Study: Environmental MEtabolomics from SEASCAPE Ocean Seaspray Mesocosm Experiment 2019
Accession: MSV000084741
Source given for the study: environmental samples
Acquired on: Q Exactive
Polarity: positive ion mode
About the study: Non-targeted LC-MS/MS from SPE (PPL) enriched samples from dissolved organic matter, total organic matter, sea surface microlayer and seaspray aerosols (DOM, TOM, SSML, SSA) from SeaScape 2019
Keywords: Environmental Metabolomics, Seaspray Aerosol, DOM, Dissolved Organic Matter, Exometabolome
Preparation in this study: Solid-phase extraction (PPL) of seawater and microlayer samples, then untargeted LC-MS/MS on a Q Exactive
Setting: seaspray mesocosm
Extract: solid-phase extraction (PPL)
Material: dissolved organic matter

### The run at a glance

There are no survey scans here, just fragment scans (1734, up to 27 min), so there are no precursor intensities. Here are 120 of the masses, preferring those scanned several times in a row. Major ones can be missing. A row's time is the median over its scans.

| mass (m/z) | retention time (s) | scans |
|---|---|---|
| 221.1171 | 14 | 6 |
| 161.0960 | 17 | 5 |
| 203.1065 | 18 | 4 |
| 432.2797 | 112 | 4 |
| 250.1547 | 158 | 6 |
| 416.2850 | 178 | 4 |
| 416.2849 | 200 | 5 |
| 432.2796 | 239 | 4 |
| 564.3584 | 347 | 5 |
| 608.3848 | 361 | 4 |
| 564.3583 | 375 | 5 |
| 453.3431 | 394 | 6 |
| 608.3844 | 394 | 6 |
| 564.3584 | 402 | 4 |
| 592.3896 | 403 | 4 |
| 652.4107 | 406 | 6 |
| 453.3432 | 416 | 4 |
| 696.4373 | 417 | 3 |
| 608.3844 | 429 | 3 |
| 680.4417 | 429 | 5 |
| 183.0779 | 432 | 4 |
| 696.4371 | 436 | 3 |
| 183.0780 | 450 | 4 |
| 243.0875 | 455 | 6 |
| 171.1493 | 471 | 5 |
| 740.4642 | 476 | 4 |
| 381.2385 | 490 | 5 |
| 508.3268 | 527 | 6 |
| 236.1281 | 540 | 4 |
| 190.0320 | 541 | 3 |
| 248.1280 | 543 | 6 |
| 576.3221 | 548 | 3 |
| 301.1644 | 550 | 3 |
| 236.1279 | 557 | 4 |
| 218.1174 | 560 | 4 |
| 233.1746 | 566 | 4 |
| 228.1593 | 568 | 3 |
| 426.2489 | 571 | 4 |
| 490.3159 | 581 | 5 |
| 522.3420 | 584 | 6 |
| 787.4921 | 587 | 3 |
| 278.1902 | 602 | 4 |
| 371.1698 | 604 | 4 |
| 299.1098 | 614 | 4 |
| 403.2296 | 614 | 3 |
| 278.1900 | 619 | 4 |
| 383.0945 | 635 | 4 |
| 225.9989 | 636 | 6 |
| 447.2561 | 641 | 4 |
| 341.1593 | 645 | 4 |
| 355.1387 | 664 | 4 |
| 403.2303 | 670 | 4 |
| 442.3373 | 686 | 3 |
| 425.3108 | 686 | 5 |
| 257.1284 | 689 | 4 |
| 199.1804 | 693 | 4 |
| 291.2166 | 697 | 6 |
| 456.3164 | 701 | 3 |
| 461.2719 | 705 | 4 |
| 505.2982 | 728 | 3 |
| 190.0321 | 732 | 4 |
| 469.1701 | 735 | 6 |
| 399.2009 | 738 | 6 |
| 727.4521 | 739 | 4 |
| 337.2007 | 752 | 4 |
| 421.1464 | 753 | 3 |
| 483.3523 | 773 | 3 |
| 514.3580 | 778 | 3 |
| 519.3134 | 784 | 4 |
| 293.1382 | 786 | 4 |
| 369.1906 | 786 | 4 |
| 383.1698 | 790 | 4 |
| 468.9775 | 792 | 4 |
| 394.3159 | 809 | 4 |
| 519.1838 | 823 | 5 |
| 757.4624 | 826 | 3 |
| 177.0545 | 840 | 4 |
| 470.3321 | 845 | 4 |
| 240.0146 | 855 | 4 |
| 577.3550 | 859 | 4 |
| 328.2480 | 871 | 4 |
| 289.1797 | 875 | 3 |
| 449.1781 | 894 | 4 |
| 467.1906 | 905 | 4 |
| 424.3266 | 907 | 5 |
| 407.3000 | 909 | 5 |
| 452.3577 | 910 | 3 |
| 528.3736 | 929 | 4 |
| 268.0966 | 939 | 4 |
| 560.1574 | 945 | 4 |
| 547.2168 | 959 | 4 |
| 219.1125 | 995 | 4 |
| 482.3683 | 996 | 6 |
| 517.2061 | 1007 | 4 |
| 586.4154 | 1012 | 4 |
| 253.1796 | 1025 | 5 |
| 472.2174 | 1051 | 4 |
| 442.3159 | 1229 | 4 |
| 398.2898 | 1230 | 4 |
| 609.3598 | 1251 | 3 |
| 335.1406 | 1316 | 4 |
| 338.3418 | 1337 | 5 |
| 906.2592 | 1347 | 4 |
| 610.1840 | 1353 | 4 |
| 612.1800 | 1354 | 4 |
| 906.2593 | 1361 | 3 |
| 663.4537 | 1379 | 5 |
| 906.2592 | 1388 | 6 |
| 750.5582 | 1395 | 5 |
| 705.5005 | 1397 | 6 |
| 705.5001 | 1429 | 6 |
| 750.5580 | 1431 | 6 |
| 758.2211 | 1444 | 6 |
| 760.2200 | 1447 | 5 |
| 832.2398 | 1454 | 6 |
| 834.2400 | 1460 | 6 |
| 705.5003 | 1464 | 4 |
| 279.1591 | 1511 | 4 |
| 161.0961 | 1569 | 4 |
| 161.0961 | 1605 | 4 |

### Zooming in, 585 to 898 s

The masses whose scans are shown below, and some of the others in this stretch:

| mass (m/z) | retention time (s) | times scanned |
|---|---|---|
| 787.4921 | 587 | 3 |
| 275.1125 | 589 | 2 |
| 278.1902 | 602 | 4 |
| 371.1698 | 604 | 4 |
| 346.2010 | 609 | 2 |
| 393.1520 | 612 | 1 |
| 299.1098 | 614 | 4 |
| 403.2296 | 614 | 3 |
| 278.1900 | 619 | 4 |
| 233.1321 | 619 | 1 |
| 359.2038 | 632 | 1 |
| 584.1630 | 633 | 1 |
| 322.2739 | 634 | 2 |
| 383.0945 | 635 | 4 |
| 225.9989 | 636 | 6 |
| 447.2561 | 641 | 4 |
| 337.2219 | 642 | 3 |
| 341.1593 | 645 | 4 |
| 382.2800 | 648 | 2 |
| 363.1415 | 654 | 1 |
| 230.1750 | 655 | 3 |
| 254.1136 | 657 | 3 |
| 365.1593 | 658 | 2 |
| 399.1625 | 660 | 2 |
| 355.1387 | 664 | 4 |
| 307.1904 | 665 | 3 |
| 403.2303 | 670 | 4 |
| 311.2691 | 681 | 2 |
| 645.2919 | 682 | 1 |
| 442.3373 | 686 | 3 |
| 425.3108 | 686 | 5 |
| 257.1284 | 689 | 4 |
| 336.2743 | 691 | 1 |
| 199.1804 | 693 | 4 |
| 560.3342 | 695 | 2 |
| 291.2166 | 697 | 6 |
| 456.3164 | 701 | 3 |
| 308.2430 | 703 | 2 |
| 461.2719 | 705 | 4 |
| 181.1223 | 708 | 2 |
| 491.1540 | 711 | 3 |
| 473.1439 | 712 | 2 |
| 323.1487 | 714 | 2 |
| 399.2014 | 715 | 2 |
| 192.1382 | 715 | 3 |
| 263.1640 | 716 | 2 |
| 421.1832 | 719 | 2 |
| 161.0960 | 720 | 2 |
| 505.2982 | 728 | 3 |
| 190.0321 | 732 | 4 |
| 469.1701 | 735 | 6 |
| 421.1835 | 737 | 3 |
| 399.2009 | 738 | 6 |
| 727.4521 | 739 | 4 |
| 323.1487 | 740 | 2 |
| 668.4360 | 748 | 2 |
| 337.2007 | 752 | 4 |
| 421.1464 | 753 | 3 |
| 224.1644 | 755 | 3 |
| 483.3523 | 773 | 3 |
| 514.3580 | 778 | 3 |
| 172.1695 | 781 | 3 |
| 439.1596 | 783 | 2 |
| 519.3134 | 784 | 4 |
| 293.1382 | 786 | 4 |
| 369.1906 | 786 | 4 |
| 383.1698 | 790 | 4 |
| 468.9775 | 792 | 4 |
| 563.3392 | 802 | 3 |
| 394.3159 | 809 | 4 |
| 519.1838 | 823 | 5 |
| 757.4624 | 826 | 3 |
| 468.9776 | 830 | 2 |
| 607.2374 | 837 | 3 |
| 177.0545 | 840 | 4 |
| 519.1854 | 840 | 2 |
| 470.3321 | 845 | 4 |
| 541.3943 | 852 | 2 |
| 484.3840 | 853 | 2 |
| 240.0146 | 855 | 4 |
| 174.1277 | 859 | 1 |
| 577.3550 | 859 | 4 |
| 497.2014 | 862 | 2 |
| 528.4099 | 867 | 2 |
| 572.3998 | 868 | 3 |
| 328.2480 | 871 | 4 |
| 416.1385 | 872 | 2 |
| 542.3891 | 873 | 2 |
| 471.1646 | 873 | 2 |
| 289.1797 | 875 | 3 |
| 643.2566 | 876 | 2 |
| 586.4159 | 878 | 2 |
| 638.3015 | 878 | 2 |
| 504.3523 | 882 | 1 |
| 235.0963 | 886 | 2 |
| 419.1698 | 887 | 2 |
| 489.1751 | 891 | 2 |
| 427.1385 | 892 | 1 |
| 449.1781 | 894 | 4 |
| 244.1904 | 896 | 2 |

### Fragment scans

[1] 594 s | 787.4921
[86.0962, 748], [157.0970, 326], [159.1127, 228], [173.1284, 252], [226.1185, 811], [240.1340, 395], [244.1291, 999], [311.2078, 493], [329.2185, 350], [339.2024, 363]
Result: Best ion formula, uncertain: C36H67N8O11+. Likely class: Carboxylic acids and derivatives.
Peaks: m/z 86.0962 C5H12N+; m/z 157.0970 C7H13N2O2+; m/z 159.1127 C7H15N2O2+; m/z 173.1284 C8H17N2O2+; m/z 226.1185 C10H16N3O3+; m/z 240.1340 C11H18N3O3+; m/z 244.1291 C10H18N3O4+; m/z 311.2078 C15H27N4O3+

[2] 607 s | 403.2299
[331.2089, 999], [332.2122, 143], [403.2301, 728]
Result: Likely formula C18H36O8 ([M+Na]+, ion C18H36NaO8+).
Peaks: m/z 331.2089 C15H32NaO6+; m/z 403.2301 C18H36NaO8+ (precursor)

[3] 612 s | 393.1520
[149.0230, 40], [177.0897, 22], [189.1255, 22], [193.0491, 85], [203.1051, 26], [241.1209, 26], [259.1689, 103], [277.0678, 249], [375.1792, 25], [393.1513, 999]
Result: Likely formula C18H26O8 ([M+Na]+, ion C18H26NaO8+). Likely class: Benzene and substituted derivatives. A better scan would help confirm this.
Peaks: m/z 149.0230 C8H5O3+; m/z 189.1255 C11H18NaO+; m/z 193.0491 C10H9O4+; m/z 277.0678 C12H14NaO6+; m/z 393.1513 C18H26NaO8+ (precursor)

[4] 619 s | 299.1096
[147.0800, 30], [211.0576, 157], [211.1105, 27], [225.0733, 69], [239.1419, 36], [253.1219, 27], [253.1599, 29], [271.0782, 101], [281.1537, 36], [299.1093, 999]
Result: [M+Na]+ of C12H20O7; best candidate, uncertain: Triethyl citrate, CCOC(=O)CC(O)(CC(=O)OCC)C(=O)OCC. A better scan would help confirm this.
Chance of each structure for C12H20O7 [M+Na]+: Triethyl citrate, CCOC(=O)CC(O)(CC(=O)OCC)C(=O)OCC (54%); something else (46%)
Peaks: m/z 147.0800 C10H11O+; m/z 211.0576 C8H12NaO5+; m/z 225.0733 C9H14NaO5+; m/z 271.0782 C10H16NaO7+; m/z 299.1093 C12H20NaO7+ (precursor)

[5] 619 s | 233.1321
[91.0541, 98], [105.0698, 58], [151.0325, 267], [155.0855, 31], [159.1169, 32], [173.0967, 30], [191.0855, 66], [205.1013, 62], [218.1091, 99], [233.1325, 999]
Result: Best ion formula, uncertain: C18H17+.
Peaks: m/z 91.0541 C7H7+; m/z 105.0698 C8H9+; m/z 155.0855 C12H11+; m/z 191.0855 C15H11+; m/z 205.1013 C16H13+; m/z 218.1091 C17H14+•; m/z 233.1325 C18H17+ (precursor)

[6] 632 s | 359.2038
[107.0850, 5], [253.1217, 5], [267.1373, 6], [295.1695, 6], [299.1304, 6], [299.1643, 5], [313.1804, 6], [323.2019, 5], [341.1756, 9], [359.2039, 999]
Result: Ion formula C16H32NaO7+; adduct and structure open. Another ion of the same compound would help confirm this.

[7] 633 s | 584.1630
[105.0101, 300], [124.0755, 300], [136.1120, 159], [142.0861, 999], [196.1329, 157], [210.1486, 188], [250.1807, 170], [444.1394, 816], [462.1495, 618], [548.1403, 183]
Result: Losses from the precursor: 2 H2O to 548.1403. Fragments with one fitting formula: 142.0861 C7H12NO2+, 136.1120 C9H14N+, 124.0755 C7H10NO+. Formula: undetermined. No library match.

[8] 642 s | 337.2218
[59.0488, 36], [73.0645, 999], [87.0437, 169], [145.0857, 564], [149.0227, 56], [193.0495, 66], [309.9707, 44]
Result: Best ion formula, uncertain: C16H33O7+.
Peaks: m/z 73.0645 C4H9O+; m/z 87.0437 C4H7O2+; m/z 145.0857 C7H13O3+

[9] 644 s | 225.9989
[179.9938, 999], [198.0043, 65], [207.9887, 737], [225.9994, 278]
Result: [M+H]+ of C9H7NO2S2, probably 2-(1,3-benzothiazol-2-ylsulfanyl)acetic acid, O=C(O)CSc1nc2ccccc2s1. Likely class: Benzothiazoles.
Chance of each structure for C9H7NO2S2 [M+H]+: 2-(1,3-benzothiazol-2-ylsulfanyl)acetic acid, O=C(O)CSc1nc2ccccc2s1 (79%); something else (21%)
Peaks: m/z 179.9938 C8H6NS2+; m/z 198.0043 C8H8NOS2+; m/z 207.9887 C9H6NOS2+; m/z 225.9994 C9H8NO2S2+ (precursor)

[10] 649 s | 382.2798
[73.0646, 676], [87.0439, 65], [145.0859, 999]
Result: Likely formula C18H36O7 ([M+NH4]+, ion C18H40NO7+).
Peaks: m/z 73.0646 C4H9O+; m/z 87.0439 C4H7O2+; m/z 145.0859 C7H13O3+

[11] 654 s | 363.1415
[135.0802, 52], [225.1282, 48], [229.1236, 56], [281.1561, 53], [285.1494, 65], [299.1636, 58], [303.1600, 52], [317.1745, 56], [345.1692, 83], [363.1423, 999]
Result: Likely calcium adduct ion: CaC17H27N2O2S+.

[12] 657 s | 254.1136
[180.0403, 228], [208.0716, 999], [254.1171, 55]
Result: Likely formula C11H15N3O4 ([M+H]+, ion C11H16N3O4+).
Chance of each structure for C11H15N3O4 [M+H]+: diethyl 2-[(1H-pyrazol-5-ylamino)methylidene]propanedioate, CCOC(=O)C(=CNc1ccn[nH]1)C(=O)OCC (6%); diethyl 2,6-diaminopyridine-3,5-dicarboxylate, CCOC(=O)c1cc(C(=O)OCC)c(N)nc1N (5%); something else (89%)
Peaks: m/z 180.0403 C7H6N3O3+; m/z 208.0716 C9H10N3O3+

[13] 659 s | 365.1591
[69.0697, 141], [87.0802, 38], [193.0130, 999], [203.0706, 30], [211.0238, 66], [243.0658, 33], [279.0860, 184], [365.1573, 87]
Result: Best ion formula, uncertain: C19H25O7+.
Peaks: m/z 69.0697 C5H9+; m/z 193.0130 C9H5O5+; m/z 211.0238 C9H7O6+; m/z 279.0860 C14H15O6+; m/z 365.1573 C19H25O7+ (precursor)

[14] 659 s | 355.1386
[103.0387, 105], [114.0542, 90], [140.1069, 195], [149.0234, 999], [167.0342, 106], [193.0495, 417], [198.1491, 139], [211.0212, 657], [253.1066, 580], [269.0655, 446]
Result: Likely formula C17H22O8 ([M+H]+, ion C17H23O8+). Likely class: Benzene and substituted derivatives. A better scan would help confirm this.
Peaks: m/z 103.0387 C4H7O3+; m/z 149.0234 C8H5O3+; m/z 167.0342 C8H7O4+; m/z 193.0495 C10H9O4+; m/z 253.1066 C13H17O5+; m/z 269.0655 C12H13O7+

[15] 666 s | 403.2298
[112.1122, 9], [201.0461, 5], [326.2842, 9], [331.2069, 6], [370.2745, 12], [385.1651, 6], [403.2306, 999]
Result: Best ion formula, uncertain: C24H35O3S+. A better scan would help confirm this.

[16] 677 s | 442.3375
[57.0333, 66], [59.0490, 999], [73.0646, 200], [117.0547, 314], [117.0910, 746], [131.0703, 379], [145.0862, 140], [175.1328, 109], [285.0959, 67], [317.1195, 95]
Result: [M+NH4]+ of C21H44O8, probably PPG (7), CC(O)COC(C)COC(C)COC(C)COC(C)COC(C)COC(C)CO. Likely class: Organooxygen compounds.
Chance of each structure for C21H44O8 [M+NH4]+: PPG (7), CC(O)COC(C)COC(C)COC(C)COC(C)COC(C)COC(C)CO (86%); something else (14%)
Peaks: m/z 57.0333 C3H5O+; m/z 59.0490 C3H7O+; m/z 73.0646 C4H9O+; m/z 117.0547 C5H9O3+; m/z 117.0910 C6H13O2+; m/z 131.0703 C6H11O3+; m/z 145.0862 C7H13O3+; m/z 175.1328 C9H19O3+

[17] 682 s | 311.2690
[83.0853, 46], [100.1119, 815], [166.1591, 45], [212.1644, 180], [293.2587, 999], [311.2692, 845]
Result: [M+H]+ of C18H34N2O2; best candidate, uncertain: 1,8-diazacycloicosane-9,20-dione, O=C1CCCCCCCCCCC(=O)NCCCCCCN1.
Chance of each structure for C18H34N2O2 [M+H]+: 1,8-diazacycloicosane-9,20-dione, O=C1CCCCCCCCCCC(=O)NCCCCCCN1 (51%); something else (49%)
Peaks: m/z 83.0853 C6H11+; m/z 100.1119 C6H14N+; m/z 166.1591 C11H20N+; m/z 212.1644 C12H22NO2+; m/z 293.2587 C18H33N2O+; m/z 311.2692 C18H35N2O2+ (precursor)

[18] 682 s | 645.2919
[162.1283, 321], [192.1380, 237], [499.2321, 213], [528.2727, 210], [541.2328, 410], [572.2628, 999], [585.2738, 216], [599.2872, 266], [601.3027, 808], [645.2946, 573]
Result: Likely formula C35H40N4O8 ([M+H]+, ion C35H41N4O8+). Likely class: Tetrapyrroles and derivatives.
Peaks: m/z 162.1283 C11H16N+; m/z 192.1380 C12H18NO+; m/z 528.2727 C33H38NO5+; m/z 541.2328 C32H33N2O6+; m/z 572.2628 C34H38NO7+; m/z 599.2872 C34H39N4O6+; m/z 601.3027 C34H41N4O6+; m/z 645.2946 C35H41N4O8+ (precursor)

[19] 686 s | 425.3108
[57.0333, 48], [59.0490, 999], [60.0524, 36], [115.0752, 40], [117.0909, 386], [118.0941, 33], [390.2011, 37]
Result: Comes out with scan 16, and the two masses fit one molecule, C21H44O8, as [M+NH4]+ there and [M+H]+ here. C21H44O8, seen as [M+H]+. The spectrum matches PPG (7), CC(CO)OCC(C)OCC(C)OCC(C)OCC(C)OCC(C)OCC(C)O (MSI level 2). Belongs to Organic oxygen compounds / Organooxygen compounds.
Peaks: m/z 57.0333 C3H5O+; m/z 59.0490 C3H7O+; m/z 115.0752 C6H11O2+; m/z 117.0909 C6H13O2+

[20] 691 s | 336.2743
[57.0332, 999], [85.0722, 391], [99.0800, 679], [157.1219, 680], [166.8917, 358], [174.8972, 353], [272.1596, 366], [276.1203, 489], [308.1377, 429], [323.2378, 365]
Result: Best ion formula, uncertain: C17H38NO5+. A better scan would help confirm this.

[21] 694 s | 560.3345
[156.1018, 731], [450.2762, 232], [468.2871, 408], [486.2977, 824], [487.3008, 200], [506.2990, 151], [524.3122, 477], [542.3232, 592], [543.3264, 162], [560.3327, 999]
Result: Losses from the precursor: H2O to 542.3232, 2 H2O to 524.3122. Fragments with one fitting formula: 156.1018 C8H14NO2+. Formula: undetermined. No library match.

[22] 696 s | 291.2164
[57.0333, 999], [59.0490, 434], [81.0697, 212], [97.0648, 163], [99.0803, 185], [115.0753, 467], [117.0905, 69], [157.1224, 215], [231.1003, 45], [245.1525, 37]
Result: Tentatively C=CCOCC(C)OCC(C)OCC(C)OCC(C)O or a related isomer (C15H30O5, [M+H]+).
Chance of each structure for C15H30O5 [M+H]+: C=CCOCC(C)OCC(C)OCC(C)OCC(C)O (40%); 2-[2-[2-(2-prop-2-enoxypropoxy)propoxy]propoxy]propan-1-ol, C=CCOC(C)COC(C)COC(C)COC(C)CO (18%); something else (42%)
Peaks: m/z 57.0333 C3H5O+; m/z 59.0490 C3H7O+; m/z 81.0697 C6H9+; m/z 97.0648 C6H9O+; m/z 99.0803 C6H11O+; m/z 115.0753 C6H11O2+; m/z 117.0905 C6H13O2+; m/z 157.1224 C9H17O2+

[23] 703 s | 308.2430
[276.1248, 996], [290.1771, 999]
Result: Best ion formula, uncertain: C15H34NO5+. Another ion of the same compound would help confirm this.

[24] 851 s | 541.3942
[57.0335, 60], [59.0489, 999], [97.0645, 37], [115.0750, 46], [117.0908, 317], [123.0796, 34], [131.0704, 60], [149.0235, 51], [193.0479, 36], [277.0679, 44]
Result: Level 3: C27H56O10 | [M+H]+ | PPG (9) or isomer | C(O)C(C)OCC(C)OCC(C)OCC(C)OCC(C)OCC(C)OCC(C)OCC(C)OCC(C)O.
Peaks: m/z 57.0335 C3H5O+; m/z 59.0489 C3H7O+; m/z 115.0750 C6H11O2+; m/z 117.0908 C6H13O2+

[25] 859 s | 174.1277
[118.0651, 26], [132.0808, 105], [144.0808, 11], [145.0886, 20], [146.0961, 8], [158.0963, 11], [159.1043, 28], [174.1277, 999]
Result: Putatively 2,2,4-Trimethyl-1,2-dihydroquinoline (C12H15N, [M+H]+): N1c2ccccc2C(C)=CC1(C)C.
Peaks: m/z 118.0651 C8H8N+; m/z 132.0808 C9H10N+; m/z 144.0808 C10H10N+; m/z 145.0886 C10H11N+•; m/z 158.0963 C11H12N+; m/z 159.1043 C11H13N+•; m/z 174.1277 C12H16N+ (precursor)

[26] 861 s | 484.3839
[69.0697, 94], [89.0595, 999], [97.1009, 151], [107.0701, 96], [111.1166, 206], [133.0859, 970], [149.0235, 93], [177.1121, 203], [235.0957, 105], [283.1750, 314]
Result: Likely formula C24H50O8 ([M+NH4]+, ion C24H54NO8+).
Chance of each structure for C24H50O8 [M+NH4]+: OCCCCCCCCCCCCOCCOCCOCCOCCOCCOCCO (26%); CCCCCCCCCCC(O)COCCOCCOCCOCCOCCOCCO (6%); something else (68%)
Peaks: m/z 69.0697 C5H9+; m/z 89.0595 C4H9O2+; m/z 97.1009 C7H13+; m/z 107.0701 C4H11O3+; m/z 111.1166 C8H15+; m/z 133.0859 C6H13O3+; m/z 177.1121 C8H17O4+; m/z 283.1750 C12H27O7+

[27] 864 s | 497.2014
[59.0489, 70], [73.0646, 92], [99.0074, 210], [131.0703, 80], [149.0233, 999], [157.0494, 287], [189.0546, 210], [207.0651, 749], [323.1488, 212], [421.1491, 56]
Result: Ion formula C24H33O11+; adduct and structure open.
Peaks: m/z 59.0489 C3H7O+; m/z 73.0646 C4H9O+; m/z 99.0074 C4H3O3+; m/z 131.0703 C6H11O3+; m/z 149.0233 C8H5O3+; m/z 157.0494 C7H9O4+; m/z 189.0546 C11H9O3+; m/z 207.0651 C11H11O4+; m/z 323.1488 C17H23O6+; m/z 421.1491 C21H25O9+

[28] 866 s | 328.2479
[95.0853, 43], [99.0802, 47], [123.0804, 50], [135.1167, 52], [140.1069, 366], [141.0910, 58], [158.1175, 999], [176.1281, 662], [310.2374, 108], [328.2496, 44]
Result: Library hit: C1(=O)CC(O)C(CC(C)C)NC(=O)CCCCCCCC(C)O1; C18H33NO4; [M+H]+.
Peaks: m/z 123.0804 C8H11O+; m/z 135.1167 C10H15+; m/z 140.1069 C8H14NO+; m/z 158.1175 C8H16NO2+; m/z 176.1281 C8H18NO3+; m/z 310.2374 C18H32NO3+; m/z 328.2496 C18H34NO4+ (precursor)

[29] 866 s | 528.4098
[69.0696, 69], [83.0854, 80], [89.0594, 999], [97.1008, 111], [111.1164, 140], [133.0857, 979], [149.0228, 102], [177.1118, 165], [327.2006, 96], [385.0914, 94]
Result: Likely formula C26H54O9 ([M+NH4]+, ion C26H58NO9+).
Chance of each structure for C26H54O9 [M+NH4]+: CCCCCCCCCCC(O)COCCOCCOCCOCCOCCOCCOCCO (15%); OCCCCCCCCCCCCOCCOCCOCCOCCOCCOCCOCCO (in silico) (5%); CCCCCCCCCCCC(O)OCCOCCOCCOCCOCCOCCOCCO (in silico) (3%); something else (77%)
Peaks: m/z 69.0696 C5H9+; m/z 83.0854 C6H11+; m/z 89.0594 C4H9O2+; m/z 97.1008 C7H13+; m/z 111.1164 C8H15+; m/z 133.0857 C6H13O3+; m/z 149.0228 C8H5O3+; m/z 177.1118 C8H17O4+; m/z 327.2006 C14H31O8+

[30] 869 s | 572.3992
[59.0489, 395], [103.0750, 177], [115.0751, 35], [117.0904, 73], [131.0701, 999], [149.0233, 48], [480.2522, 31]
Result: Likely formula C27H54O11 ([M+NH4]+, ion C27H58NO11+).
Chance of each structure for C27H54O11 [M+NH4]+: CC(O)COC(C)COC(C)COC(C)COC(C)COC(C)COC(C)COC(C)COC(C)C(=O)O (in silico) (10%); CC(O)COC(C)COC(C)COC(C)C(=O)OC(C)COC(C)COC(C)COC(C)COC(C)CO (8%); CC(O)COC(C)COC(C)COC(C)COC(C)COC(C)COC(C)COC(C)COCCC(=O)O (7%); something else (75%)
Peaks: m/z 59.0489 C3H7O+; m/z 103.0750 C5H11O2+; m/z 117.0904 C6H13O2+; m/z 131.0701 C6H11O3+; m/z 149.0233 C8H5O3+

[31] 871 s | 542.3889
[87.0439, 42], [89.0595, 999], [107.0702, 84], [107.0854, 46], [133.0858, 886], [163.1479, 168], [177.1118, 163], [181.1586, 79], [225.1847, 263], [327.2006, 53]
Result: Likely formula C26H52O10 ([M+NH4]+, ion C26H56NO10+).
Peaks: m/z 87.0439 C4H7O2+; m/z 89.0595 C4H9O2+; m/z 107.0702 C4H11O3+; m/z 107.0854 C8H11+; m/z 133.0858 C6H13O3+; m/z 163.1479 C12H19+; m/z 177.1118 C8H17O4+; m/z 181.1586 C12H21O+; m/z 225.1847 C14H25O2+; m/z 327.2006 C14H31O8+

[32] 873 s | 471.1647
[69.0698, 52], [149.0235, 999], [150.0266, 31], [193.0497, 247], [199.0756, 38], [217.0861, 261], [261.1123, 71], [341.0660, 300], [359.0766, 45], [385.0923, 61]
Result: Best ion formula, uncertain: C25H27O9+. Another ion of the same compound would help confirm this.
Peaks: m/z 69.0698 C5H9+; m/z 149.0235 C8H5O3+; m/z 193.0497 C10H9O4+; m/z 217.0861 C13H13O3+; m/z 261.1123 C15H17O4+; m/z 341.0660 C18H13O7+; m/z 359.0766 C18H15O8+; m/z 385.0923 C20H17O8+

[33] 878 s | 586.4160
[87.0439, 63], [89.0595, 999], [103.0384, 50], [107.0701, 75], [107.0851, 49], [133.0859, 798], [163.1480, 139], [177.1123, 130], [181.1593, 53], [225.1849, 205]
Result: Likely formula C28H56O11 ([M+NH4]+, ion C28H60NO11+).
Peaks: m/z 87.0439 C4H7O2+; m/z 89.0595 C4H9O2+; m/z 103.0384 C4H7O3+; m/z 107.0701 C4H11O3+; m/z 107.0851 C8H11+; m/z 133.0859 C6H13O3+; m/z 163.1480 C12H19+; m/z 177.1123 C8H17O4+; m/z 181.1593 C12H21O+; m/z 225.1849 C14H25O2+

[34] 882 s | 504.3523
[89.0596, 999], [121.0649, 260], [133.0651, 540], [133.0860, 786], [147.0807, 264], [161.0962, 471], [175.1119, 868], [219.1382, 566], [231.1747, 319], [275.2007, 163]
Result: Likely formula C26H46O8 ([M+NH4]+, ion C26H50NO8+).
Peaks: m/z 89.0596 C4H9O2+; m/z 121.0649 C8H9O+; m/z 133.0651 C9H9O+; m/z 133.0860 C6H13O3+; m/z 147.0807 C10H11O+; m/z 161.0962 C11H13O+; m/z 175.1119 C12H15O+; m/z 219.1382 C14H19O2+; m/z 231.1747 C16H23O+; m/z 275.2007 C18H27O2+

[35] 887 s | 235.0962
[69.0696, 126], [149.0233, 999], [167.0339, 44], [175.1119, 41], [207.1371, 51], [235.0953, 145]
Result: Ion formula C13H15O4+; adduct and structure open.
Peaks: m/z 69.0696 C5H9+; m/z 149.0233 C8H5O3+; m/z 167.0339 C8H7O4+; m/z 235.0953 C13H15O4+ (precursor)

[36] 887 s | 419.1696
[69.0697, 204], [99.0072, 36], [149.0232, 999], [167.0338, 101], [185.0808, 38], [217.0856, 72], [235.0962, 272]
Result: Best ion formula, uncertain: C22H27O8+.
Peaks: m/z 69.0697 C5H9+; m/z 149.0232 C8H5O3+; m/z 167.0338 C8H7O4+; m/z 217.0856 C13H13O3+; m/z 235.0962 C13H15O4+

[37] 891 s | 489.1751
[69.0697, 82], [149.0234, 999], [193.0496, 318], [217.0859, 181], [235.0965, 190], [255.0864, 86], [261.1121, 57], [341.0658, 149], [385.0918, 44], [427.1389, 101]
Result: Ion formula C25H29O10+; adduct and structure open.
Peaks: m/z 69.0697 C5H9+; m/z 149.0234 C8H5O3+; m/z 193.0496 C10H9O4+; m/z 217.0859 C13H13O3+; m/z 235.0965 C13H15O4+; m/z 255.0864 C12H15O6+; m/z 261.1121 C15H17O4+; m/z 341.0658 C18H13O7+; m/z 385.0918 C20H17O8+; m/z 427.1389 C23H23O8+

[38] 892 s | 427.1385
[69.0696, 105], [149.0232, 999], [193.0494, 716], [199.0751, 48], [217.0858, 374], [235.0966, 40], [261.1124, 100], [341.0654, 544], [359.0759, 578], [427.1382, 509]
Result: Best ion formula, uncertain: C23H23O8+.
Peaks: m/z 69.0696 C5H9+; m/z 149.0232 C8H5O3+; m/z 193.0494 C10H9O4+; m/z 199.0751 C13H11O2+; m/z 217.0858 C13H13O3+; m/z 261.1124 C15H17O4+; m/z 341.0654 C18H13O7+; m/z 359.0759 C18H15O8+; m/z 427.1382 C23H23O8+ (precursor)

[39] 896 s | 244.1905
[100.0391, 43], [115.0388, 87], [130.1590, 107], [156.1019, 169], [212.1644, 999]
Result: Likely formula C13H25NO3 ([M+H]+, ion C13H26NO3+). Likely class: Fatty Acyls.
Chance of each structure for C13H25NO3 [M+H]+: methyl 4-[bis(2-methylpropyl)amino]-4-oxobutanoate, COC(=O)CCC(=O)N(CC(C)C)CC(C)C (24%); CCCCN(CCCC)C(=O)CCC(=O)OC (in silico) (15%); something else (61%)
Peaks: m/z 100.0391 C4H6NO2+; m/z 115.0388 C5H7O3+; m/z 130.1590 C8H20N+; m/z 156.1019 C8H14NO2+; m/z 212.1644 C12H22NO2+

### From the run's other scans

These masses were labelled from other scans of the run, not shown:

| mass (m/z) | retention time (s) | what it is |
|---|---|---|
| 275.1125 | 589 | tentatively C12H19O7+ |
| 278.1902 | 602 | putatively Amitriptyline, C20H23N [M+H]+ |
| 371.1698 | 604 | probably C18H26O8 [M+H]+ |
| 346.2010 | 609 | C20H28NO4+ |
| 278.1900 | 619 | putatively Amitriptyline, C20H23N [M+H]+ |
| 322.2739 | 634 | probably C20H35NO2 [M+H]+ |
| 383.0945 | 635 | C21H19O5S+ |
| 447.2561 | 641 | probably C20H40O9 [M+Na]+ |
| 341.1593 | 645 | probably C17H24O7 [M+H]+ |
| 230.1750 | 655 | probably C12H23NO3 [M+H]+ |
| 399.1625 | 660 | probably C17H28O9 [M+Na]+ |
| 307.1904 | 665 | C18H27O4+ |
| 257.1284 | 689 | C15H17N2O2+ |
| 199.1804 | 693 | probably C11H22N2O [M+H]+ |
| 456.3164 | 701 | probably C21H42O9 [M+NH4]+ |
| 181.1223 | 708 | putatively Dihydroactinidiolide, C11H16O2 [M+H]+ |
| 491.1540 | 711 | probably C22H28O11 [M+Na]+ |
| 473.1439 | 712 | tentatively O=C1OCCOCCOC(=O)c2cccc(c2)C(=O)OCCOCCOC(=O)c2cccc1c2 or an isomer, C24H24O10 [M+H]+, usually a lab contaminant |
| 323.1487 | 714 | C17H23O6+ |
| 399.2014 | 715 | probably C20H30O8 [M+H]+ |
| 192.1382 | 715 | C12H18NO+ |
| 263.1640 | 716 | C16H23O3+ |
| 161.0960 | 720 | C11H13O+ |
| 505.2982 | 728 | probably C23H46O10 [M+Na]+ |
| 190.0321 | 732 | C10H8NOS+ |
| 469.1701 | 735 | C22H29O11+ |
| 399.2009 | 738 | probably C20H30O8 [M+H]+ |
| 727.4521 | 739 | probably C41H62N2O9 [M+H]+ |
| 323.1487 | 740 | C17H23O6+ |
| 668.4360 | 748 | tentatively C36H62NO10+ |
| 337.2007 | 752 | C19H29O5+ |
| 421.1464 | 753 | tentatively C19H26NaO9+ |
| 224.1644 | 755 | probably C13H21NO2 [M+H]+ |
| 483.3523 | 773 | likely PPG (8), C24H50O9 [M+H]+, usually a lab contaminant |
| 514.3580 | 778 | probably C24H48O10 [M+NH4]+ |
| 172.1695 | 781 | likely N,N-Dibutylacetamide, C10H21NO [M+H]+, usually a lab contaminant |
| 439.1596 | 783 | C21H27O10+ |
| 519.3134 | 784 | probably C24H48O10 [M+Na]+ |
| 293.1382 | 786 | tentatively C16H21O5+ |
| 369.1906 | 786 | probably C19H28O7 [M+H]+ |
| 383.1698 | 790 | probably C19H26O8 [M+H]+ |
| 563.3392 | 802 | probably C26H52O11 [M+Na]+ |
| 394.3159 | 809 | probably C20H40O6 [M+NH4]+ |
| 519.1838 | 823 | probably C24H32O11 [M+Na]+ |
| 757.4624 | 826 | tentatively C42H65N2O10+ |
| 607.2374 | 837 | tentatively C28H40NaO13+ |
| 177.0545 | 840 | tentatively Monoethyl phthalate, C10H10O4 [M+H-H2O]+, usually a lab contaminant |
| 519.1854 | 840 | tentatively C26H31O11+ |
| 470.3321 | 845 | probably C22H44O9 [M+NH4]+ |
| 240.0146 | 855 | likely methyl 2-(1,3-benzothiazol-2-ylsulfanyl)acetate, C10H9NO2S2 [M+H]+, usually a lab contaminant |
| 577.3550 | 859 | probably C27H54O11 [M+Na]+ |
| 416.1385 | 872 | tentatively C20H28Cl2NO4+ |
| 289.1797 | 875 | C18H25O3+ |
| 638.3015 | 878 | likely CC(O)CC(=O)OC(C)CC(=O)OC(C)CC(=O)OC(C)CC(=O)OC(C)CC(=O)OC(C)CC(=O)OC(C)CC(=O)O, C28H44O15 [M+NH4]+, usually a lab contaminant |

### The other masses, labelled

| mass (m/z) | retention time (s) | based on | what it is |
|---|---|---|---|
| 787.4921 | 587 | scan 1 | tentatively C36H67N8O11+ |
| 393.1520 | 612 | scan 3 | probably C18H26O8 [M+Na]+ |
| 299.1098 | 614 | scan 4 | tentatively Triethyl citrate, C12H20O7 [M+Na]+, usually a lab contaminant |
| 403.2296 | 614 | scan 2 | probably C18H36O8 [M+Na]+ |
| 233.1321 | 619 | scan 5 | tentatively C18H17+ |
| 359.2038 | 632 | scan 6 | probably C16H32NaO7+ |
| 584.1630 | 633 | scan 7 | unassigned |
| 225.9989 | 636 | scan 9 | likely 2-(1,3-benzothiazol-2-ylsulfanyl)acetic acid, C9H7NO2S2 [M+H]+, usually a lab contaminant |
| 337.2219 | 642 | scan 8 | tentatively C16H33O7+ |
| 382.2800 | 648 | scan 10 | probably C18H36O7 [M+NH4]+ |
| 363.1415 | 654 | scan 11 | probably a calcium adduct ion |
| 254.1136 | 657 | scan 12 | probably C11H15N3O4 [M+H]+ |
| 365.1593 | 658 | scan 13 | tentatively C19H25O7+ |
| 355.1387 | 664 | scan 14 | probably C17H22O8 [M+H]+ |
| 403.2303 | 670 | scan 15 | tentatively C24H35O3S+ |
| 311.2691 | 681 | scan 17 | tentatively 1,8-diazacycloicosane-9,20-dione, C18H34N2O2 [M+H]+, usually a lab contaminant |
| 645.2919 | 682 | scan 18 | probably C35H40N4O8 [M+H]+ |
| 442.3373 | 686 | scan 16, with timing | probably [M+NH4]+ of the molecule that gives 425.3108 (putatively PPG (7)), usually a lab contaminant |
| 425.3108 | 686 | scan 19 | putatively PPG (7), C21H44O8 [M+H]+, usually a lab contaminant |
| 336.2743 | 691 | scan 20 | tentatively C17H38NO5+ |
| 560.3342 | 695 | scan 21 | unassigned |
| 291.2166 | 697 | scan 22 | tentatively C=CCOCC(C)OCC(C)OCC(C)OCC(C)O or an isomer, C15H30O5 [M+H]+, usually a lab contaminant |
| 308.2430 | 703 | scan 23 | tentatively C15H34NO5+ |
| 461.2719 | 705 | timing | probably [M+Na]+ of the molecule that gives 456.3164 (C21H42O9) |
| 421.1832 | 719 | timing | probably [M+Na]+ of the molecule that gives 399.2014 (C20H30O8) |
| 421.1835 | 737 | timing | probably [M+Na]+ of the molecule that gives 399.2009 (C20H30O8) |
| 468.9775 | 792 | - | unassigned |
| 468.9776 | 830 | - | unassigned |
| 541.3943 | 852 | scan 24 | tentatively PPG (9) or an isomer, C27H56O10 [M+H]+, usually a lab contaminant |
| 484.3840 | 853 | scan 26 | probably C24H50O8 [M+NH4]+ |
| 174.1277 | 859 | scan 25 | putatively 2,2,4-Trimethyl-1,2-dihydroquinoline, C12H15N [M+H]+, usually a lab contaminant |
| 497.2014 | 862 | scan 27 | C24H33O11+ |
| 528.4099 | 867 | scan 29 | probably C26H54O9 [M+NH4]+ |
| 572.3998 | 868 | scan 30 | probably C27H54O11 [M+NH4]+ |
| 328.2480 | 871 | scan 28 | putatively CC(C)CC1NC(=O)CCCCCCCC(C)OC(=O)CC1O, C18H33NO4 [M+H]+ |
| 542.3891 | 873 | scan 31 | probably C26H52O10 [M+NH4]+ |
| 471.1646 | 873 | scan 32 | tentatively C25H27O9+ |
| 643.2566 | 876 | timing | probably [M+Na]+ of the molecule that gives 638.3015 (C28H44O15), usually a lab contaminant |
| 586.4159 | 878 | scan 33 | probably C28H56O11 [M+NH4]+ |
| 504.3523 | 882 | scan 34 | probably C26H46O8 [M+NH4]+ |
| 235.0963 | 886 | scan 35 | C13H15O4+ |
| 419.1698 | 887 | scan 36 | tentatively C22H27O8+ |
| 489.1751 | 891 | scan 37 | C25H29O10+ |
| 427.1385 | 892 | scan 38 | tentatively C23H23O8+ |
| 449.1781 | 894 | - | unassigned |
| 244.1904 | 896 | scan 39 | probably C13H25NO3 [M+H]+ |

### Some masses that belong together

- At 686 s, 2 masses probably come from one molecule, putatively PPG (7) (C21H44O8), usually a lab contaminant: 425.3108 [M+H]+ and 442.3373 [M+NH4]+.
- At 701 s, 2 masses probably come from one molecule, C21H42O9: 456.3164 [M+NH4]+ and 461.2719 [M+Na]+.
- At 715 s, 2 masses probably come from one molecule, C20H30O8: 399.2014 [M+H]+ and 421.1832 [M+Na]+.
- At 738 s, 2 masses probably come from one molecule, C20H30O8: 399.2009 [M+H]+ and 421.1835 [M+Na]+.
- At 878 s, 2 masses probably come from one molecule, likely CC(O)CC(=O)OC(C)CC(=O)OC(C)CC(=O)OC(C)CC(=O)OC(C)CC(=O)OC(C)CC(=O)OC(C)CC(=O)O (C28H44O15), usually a lab contaminant: 638.3015 [M+NH4]+ and 643.2566 [M+Na]+.